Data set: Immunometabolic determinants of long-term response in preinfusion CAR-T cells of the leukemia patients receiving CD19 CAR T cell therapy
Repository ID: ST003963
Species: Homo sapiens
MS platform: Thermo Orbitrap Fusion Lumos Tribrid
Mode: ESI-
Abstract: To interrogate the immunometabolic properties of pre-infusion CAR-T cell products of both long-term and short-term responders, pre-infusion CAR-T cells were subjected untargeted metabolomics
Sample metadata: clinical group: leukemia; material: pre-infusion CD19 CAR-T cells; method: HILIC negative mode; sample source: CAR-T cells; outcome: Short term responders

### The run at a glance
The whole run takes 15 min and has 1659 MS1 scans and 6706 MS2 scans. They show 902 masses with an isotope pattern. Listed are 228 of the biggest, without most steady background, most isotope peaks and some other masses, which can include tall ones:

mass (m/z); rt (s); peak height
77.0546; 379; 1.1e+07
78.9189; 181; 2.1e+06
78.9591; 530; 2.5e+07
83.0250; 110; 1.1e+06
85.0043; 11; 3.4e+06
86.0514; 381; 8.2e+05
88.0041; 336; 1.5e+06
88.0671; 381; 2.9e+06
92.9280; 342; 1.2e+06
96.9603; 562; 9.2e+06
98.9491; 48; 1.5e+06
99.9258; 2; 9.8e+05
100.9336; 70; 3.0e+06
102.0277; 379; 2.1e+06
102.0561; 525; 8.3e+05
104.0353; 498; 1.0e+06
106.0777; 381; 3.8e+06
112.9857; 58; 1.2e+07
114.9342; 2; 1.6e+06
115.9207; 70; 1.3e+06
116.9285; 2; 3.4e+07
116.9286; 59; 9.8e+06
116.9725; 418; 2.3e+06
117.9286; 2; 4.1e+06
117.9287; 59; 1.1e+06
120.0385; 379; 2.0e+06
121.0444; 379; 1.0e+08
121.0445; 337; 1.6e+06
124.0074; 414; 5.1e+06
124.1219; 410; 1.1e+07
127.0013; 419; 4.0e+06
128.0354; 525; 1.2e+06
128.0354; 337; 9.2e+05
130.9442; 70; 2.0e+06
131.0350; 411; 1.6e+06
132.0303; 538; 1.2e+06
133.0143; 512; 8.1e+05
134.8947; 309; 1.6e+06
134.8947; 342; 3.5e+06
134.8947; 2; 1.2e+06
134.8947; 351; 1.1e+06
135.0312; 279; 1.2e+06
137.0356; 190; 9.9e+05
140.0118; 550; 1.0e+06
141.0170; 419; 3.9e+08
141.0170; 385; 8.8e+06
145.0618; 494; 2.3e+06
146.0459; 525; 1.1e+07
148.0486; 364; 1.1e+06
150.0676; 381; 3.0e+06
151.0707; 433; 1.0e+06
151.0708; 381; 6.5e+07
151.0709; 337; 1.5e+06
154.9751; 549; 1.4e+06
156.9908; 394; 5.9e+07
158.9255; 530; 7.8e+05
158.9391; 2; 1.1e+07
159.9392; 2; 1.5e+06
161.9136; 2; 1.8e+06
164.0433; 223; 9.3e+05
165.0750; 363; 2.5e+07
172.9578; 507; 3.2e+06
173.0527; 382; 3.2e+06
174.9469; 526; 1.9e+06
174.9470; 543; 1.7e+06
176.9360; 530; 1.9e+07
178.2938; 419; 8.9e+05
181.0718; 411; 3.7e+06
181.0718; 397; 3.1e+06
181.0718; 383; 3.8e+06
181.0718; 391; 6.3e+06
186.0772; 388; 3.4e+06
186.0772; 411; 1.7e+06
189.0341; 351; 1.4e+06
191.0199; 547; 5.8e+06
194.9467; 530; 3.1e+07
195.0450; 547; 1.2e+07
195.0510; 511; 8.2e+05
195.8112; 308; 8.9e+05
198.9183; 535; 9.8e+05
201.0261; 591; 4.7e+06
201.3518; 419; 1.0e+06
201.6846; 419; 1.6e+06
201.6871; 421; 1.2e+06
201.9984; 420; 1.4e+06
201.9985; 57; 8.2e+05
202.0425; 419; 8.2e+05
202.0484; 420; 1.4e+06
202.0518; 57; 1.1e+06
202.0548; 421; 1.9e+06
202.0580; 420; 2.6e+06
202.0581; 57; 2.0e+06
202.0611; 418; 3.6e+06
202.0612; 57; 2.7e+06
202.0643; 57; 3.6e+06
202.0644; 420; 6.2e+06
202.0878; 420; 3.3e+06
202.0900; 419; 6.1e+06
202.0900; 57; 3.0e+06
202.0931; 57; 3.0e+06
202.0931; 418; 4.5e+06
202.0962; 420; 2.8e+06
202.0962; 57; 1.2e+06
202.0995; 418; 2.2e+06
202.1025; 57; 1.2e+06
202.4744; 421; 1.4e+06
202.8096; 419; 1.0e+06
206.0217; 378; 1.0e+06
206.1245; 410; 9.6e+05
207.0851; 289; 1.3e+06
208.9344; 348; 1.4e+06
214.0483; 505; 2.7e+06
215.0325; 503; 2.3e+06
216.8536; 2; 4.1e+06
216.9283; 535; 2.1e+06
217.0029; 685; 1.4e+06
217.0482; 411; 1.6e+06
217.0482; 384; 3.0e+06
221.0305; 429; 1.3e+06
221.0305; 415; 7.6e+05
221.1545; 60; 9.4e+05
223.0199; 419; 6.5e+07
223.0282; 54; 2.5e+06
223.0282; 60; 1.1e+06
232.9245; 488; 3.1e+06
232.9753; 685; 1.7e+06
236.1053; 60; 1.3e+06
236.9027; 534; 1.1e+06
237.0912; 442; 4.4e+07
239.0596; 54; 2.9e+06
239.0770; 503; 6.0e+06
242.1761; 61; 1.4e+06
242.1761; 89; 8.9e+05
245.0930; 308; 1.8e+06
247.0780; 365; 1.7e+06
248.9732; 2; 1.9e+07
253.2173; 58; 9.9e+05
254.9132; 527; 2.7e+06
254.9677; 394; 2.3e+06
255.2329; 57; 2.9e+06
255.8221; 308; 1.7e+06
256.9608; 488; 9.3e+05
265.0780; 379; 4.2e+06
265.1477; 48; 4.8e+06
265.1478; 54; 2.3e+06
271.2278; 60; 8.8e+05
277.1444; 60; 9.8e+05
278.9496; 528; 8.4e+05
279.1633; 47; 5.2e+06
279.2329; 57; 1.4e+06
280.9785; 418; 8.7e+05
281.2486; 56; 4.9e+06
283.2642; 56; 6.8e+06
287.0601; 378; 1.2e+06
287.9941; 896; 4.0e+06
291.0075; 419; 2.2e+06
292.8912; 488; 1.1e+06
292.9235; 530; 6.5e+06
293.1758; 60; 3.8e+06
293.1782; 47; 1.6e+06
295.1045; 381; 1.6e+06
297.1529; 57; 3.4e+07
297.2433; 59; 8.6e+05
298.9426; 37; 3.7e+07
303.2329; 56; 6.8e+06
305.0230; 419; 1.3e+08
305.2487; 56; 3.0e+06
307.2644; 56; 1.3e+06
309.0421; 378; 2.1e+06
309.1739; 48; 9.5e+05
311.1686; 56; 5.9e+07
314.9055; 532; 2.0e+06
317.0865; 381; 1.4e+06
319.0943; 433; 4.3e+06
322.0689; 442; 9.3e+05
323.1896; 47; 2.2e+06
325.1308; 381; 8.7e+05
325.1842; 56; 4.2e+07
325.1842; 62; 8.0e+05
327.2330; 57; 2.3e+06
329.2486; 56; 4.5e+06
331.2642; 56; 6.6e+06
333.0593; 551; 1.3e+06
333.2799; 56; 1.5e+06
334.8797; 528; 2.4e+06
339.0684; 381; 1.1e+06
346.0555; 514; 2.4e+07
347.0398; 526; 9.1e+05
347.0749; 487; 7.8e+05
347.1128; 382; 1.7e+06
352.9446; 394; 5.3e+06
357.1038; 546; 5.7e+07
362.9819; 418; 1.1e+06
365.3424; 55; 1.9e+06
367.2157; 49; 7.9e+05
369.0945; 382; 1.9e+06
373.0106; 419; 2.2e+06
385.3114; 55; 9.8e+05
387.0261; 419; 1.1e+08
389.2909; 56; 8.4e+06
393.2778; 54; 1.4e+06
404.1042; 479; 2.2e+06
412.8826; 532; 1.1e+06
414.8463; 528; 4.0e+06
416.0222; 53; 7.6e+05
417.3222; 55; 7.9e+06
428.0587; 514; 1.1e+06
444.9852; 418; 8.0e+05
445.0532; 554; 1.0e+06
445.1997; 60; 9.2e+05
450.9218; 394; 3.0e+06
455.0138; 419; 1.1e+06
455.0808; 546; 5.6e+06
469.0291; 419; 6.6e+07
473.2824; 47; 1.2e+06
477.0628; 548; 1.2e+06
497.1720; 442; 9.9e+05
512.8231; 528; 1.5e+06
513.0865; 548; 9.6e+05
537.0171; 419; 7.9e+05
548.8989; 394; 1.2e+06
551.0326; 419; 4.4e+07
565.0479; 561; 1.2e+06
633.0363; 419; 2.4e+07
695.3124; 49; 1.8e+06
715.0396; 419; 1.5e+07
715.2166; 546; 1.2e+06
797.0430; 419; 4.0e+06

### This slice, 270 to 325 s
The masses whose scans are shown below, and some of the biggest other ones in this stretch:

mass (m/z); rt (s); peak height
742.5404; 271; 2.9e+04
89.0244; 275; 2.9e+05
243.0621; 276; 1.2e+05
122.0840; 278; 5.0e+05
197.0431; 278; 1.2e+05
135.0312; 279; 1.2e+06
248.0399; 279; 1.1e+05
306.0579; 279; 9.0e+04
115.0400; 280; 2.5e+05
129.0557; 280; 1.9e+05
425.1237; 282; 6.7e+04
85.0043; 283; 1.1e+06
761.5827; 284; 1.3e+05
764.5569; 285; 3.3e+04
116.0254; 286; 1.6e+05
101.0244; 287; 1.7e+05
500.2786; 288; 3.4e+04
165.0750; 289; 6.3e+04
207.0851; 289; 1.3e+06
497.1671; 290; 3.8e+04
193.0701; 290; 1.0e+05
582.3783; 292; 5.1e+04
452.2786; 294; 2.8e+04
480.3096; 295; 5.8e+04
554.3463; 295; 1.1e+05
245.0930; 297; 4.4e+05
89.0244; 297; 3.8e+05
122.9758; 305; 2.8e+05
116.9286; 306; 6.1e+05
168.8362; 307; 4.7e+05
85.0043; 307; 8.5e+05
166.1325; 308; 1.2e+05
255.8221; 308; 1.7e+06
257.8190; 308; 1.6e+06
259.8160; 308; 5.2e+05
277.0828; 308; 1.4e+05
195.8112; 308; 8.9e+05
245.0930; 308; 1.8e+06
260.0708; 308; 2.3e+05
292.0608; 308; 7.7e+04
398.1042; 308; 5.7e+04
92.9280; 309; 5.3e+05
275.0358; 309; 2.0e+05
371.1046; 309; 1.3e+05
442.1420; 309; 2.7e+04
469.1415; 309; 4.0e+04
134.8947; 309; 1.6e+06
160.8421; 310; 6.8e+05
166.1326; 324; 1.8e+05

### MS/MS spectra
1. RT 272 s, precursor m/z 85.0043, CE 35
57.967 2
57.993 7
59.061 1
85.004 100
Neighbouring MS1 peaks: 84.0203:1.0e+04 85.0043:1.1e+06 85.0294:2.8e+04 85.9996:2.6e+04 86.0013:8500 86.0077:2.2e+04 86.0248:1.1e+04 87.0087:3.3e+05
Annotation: Likely formula C2H2N2O2 ([M-H]-, ion C2HN2O2-).
Ranked candidates for C2H2N2O2 [M-H]-:
1-cyano-N-hydroxyformamide, N#CC(=O)NO (0.14)
none of these (0.86)
Peaks:
57.993 = CNO2-
85.004 = C2HN2O2- precursor

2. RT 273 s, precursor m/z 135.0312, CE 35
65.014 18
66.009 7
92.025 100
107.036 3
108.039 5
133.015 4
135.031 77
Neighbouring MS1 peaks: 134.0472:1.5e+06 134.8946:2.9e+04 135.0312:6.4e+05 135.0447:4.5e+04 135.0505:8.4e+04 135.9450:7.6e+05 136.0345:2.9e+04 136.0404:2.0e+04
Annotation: The ion is C5H3N4O-. Class: Imidazopyrimidines.
Peaks:
65.014 = C3HN2-
92.025 = C4H2N3-
135.031 = C5H3N4O- precursor

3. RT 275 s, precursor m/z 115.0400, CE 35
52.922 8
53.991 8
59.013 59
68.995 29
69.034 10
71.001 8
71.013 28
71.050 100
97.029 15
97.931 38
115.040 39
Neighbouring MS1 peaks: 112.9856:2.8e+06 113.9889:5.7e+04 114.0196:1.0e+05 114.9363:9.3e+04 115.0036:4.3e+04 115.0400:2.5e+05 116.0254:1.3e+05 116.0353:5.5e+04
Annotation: The ion is C5H7O3-.
Peaks:
59.013 = C2H3O2-
69.034 = C4H5O-
71.013 = C3H3O2-
71.050 = C4H7O-
97.029 = C5H5O2-
115.040 = C5H7O3- precursor

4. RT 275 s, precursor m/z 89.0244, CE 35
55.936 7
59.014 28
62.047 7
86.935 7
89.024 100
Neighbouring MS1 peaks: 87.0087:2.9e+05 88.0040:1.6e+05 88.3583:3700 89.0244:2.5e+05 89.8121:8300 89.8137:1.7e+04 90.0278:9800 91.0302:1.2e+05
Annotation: Likely formula C3H6O3 ([M-H]-, ion C3H5O3-).
Ranked candidates for C3H6O3 [M-H]-:
3-hydroxypropionic acid, O=C(O)CCO (0.36)
Methoxyacetic acid, COCC(=O)O (0.13)
cyclopropane-1,1,2-triol, OC1CC1(O)O (0.08)
none of these (0.43)
Peaks:
59.014 = C2H3O2-
89.024 = C3H5O3- precursor

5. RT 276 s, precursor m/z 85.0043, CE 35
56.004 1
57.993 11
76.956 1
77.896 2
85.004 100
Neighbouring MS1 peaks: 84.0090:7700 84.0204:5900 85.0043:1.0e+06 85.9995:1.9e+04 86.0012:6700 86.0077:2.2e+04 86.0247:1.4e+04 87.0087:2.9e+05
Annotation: Likely formula C2H2N2O2 ([M-H]-, ion C2HN2O2-).
Ranked candidates for C2H2N2O2 [M-H]-:
1-cyano-N-hydroxyformamide, N#CC(=O)NO (0.14)
none of these (0.86)
Peaks:
57.993 = CNO2-
85.004 = C2HN2O2- precursor

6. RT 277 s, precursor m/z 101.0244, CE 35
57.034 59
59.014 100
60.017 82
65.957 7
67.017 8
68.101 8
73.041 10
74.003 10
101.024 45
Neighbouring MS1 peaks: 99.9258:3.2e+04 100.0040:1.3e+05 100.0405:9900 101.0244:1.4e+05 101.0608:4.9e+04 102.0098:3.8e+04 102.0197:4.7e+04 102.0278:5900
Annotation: The ion is C4H5O3-. This scan alone may not settle the call.
Peaks:
57.034 = C3H5O-
59.014 = C2H3O2-
101.024 = C4H5O3- precursor

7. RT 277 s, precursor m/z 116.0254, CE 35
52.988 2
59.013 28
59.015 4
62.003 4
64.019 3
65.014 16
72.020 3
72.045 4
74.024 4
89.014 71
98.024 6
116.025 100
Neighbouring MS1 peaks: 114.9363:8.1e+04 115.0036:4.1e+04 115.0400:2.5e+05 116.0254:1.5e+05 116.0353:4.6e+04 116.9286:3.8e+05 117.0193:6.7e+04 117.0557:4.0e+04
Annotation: Likely formula C6H3N3 ([M-H]-, ion C6H2N3-).
Ranked candidates for C6H3N3 [M-H]-:
prop-2-ene-1,1,3-tricarbonitrile, N#CC=CC(C#N)C#N (0.12)
1H-pyrrole-3,4-dicarbonitrile, N#Cc1c[nH]cc1C#N (0.11)
1H-pyrrole-2,4-dicarbonitrile, N#Cc1c[nH]c(C#N)c1 (0.03)
none of these (0.74)
Peaks:
62.003 = C4N-
116.025 = C6H2N3- precursor

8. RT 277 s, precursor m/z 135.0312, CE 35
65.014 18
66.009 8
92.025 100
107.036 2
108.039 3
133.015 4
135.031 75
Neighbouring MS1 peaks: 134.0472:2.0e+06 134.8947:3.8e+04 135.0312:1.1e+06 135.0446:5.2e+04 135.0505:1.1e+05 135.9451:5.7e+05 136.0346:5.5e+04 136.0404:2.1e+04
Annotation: The ion is C5H3N4O-. Class: Imidazopyrimidines.
Peaks:
65.014 = C3HN2-
92.025 = C4H2N3-
135.031 = C5H3N4O- precursor

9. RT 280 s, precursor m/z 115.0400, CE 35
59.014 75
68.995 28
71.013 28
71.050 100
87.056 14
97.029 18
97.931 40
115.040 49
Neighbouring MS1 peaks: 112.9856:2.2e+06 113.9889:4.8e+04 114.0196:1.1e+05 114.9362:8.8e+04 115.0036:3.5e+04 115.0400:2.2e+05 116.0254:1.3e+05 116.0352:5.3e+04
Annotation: The ion is C5H7O3-.
Peaks:
59.014 = C2H3O2-
71.013 = C3H3O2-
71.050 = C4H7O-
97.029 = C5H5O2-
115.040 = C5H7O3- precursor

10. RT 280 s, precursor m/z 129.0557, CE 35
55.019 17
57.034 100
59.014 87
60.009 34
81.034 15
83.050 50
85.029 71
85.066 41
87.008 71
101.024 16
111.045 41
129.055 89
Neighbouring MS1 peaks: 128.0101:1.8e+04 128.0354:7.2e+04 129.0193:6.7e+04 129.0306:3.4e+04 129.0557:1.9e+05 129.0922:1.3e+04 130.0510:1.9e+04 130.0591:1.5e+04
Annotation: The ion is C6H9O3-.
Peaks:
55.019 = C3H3O-
57.034 = C3H5O-
59.014 = C2H3O2-
81.034 = C5H5O-
83.050 = C5H7O-
85.029 = C4H5O2-
85.066 = C5H9O-
87.008 = C3H3O3-
101.024 = C4H5O3-
111.045 = C6H7O2-
129.055 = C6H9O3- precursor

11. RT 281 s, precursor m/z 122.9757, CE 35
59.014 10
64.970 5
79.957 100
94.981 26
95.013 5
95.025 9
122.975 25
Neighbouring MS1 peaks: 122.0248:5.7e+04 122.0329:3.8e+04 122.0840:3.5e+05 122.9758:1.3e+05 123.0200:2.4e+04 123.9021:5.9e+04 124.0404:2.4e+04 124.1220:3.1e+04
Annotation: The ion is C2H3O4S-. Class: Organic sulfonic acids and derivatives.
Peaks:
59.014 = C2H3O2-
64.970 = HO2S-
94.981 = CH3O3S-
122.975 = C2H3O4S- precursor

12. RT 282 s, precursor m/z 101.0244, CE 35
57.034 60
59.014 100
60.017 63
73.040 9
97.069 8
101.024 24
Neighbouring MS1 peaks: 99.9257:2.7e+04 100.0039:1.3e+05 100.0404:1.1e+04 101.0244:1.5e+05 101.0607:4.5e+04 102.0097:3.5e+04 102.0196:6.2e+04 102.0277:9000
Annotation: The ion is C4H5O3-.
Peaks:
57.034 = C3H5O-
59.014 = C2H3O2-
101.024 = C4H5O3- precursor

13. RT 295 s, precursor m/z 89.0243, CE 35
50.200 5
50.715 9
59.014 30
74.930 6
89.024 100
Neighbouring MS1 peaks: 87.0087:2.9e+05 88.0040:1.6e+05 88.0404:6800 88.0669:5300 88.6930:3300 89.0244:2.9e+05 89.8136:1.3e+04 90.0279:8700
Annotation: Likely formula C3H6O3 ([M-H]-, ion C3H5O3-). This scan alone may not settle the call.
Ranked candidates for C3H6O3 [M-H]-:
Dihydroxyacetone, O=C(CO)CO (0.32)
3-hydroxypropionic acid, O=C(O)CCO (0.08)
2-methyloxirane-2,3-diol, CC1(O)OC1O (0.05)
none of these (0.55)
Peaks:
59.014 = C2H3O2-
89.024 = C3H5O3- precursor

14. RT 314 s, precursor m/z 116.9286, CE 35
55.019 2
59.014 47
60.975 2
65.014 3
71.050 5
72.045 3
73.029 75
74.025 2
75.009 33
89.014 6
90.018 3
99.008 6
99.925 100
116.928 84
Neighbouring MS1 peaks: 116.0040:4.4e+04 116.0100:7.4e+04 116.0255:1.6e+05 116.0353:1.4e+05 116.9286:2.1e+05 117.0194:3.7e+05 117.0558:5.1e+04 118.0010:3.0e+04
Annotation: Likely inorganic or metal-containing ion. This scan alone may not settle the call. The spectrum may be mixed.

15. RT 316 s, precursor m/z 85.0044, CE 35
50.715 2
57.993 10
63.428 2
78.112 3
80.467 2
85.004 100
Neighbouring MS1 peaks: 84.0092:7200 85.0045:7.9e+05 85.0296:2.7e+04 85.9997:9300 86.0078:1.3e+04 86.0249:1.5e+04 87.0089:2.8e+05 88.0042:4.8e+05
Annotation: Likely formula C2H2N2O2 ([M-H]-, ion C2HN2O2-). This scan alone may not settle the call.
Peaks:
57.993 = CNO2-
85.004 = C2HN2O2- precursor

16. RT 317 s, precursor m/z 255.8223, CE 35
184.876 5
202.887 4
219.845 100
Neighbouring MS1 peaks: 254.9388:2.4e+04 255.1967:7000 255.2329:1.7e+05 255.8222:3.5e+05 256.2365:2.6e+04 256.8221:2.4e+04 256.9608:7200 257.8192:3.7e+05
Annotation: Likely inorganic or metal-containing ion.

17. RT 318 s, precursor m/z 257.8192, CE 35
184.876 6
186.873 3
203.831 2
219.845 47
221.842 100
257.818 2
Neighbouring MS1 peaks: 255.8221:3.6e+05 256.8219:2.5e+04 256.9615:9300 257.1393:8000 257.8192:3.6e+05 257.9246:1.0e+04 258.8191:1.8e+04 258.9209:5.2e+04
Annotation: Likely inorganic or metal-containing ion.

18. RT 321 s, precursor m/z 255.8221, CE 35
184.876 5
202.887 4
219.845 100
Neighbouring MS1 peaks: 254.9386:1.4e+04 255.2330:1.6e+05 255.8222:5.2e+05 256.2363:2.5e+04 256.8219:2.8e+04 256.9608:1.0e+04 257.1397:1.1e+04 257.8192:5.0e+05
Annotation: Likely inorganic or metal-containing ion.

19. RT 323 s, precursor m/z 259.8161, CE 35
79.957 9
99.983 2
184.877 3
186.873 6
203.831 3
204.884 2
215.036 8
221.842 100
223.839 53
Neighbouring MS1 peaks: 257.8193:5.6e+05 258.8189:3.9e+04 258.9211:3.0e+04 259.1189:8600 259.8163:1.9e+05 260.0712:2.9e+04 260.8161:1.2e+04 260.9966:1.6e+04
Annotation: Likely inorganic or metal-containing ion.

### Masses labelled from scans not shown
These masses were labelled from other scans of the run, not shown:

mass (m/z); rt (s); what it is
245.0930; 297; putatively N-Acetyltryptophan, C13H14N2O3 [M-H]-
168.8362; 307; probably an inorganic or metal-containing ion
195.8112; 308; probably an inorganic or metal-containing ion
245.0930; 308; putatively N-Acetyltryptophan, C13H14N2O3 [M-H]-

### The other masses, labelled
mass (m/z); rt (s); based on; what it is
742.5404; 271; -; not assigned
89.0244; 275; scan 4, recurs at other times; probably C3H6O3 [M-H]- (perhaps background, or a peak's tail)
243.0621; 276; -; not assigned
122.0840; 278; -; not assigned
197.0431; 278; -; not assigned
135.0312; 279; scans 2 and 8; C5H3N4O-
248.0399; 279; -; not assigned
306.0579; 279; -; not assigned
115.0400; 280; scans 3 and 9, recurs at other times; C5H7O3- (perhaps background, or a peak's tail)
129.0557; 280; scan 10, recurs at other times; C6H9O3- (perhaps background, or a peak's tail)
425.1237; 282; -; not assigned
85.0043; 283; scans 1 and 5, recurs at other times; probably C2H2N2O2 [M-H]- (perhaps background, or a peak's tail)
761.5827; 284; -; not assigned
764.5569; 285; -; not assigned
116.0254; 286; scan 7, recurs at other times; probably C6H3N3 [M-H]- (perhaps background, or a peak's tail)
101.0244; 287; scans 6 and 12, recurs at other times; probably C4H5O3- (perhaps background, or a peak's tail)
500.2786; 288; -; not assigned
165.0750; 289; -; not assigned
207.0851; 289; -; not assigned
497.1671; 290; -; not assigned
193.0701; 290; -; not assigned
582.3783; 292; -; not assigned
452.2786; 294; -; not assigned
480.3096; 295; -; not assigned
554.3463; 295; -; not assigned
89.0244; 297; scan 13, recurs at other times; probably C3H6O3 [M-H]- (perhaps background, or a peak's tail)
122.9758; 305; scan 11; C2H3O4S-
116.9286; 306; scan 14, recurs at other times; probably an inorganic or metal-containing ion (perhaps background, or a peak's tail)
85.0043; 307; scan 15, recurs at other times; probably C2H2N2O2 [M-H]- (perhaps background, or a peak's tail)
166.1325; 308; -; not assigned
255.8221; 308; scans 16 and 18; probably an inorganic or metal-containing ion
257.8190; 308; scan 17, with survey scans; probably an isotope peak of 255.8221
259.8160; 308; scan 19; probably an inorganic or metal-containing ion
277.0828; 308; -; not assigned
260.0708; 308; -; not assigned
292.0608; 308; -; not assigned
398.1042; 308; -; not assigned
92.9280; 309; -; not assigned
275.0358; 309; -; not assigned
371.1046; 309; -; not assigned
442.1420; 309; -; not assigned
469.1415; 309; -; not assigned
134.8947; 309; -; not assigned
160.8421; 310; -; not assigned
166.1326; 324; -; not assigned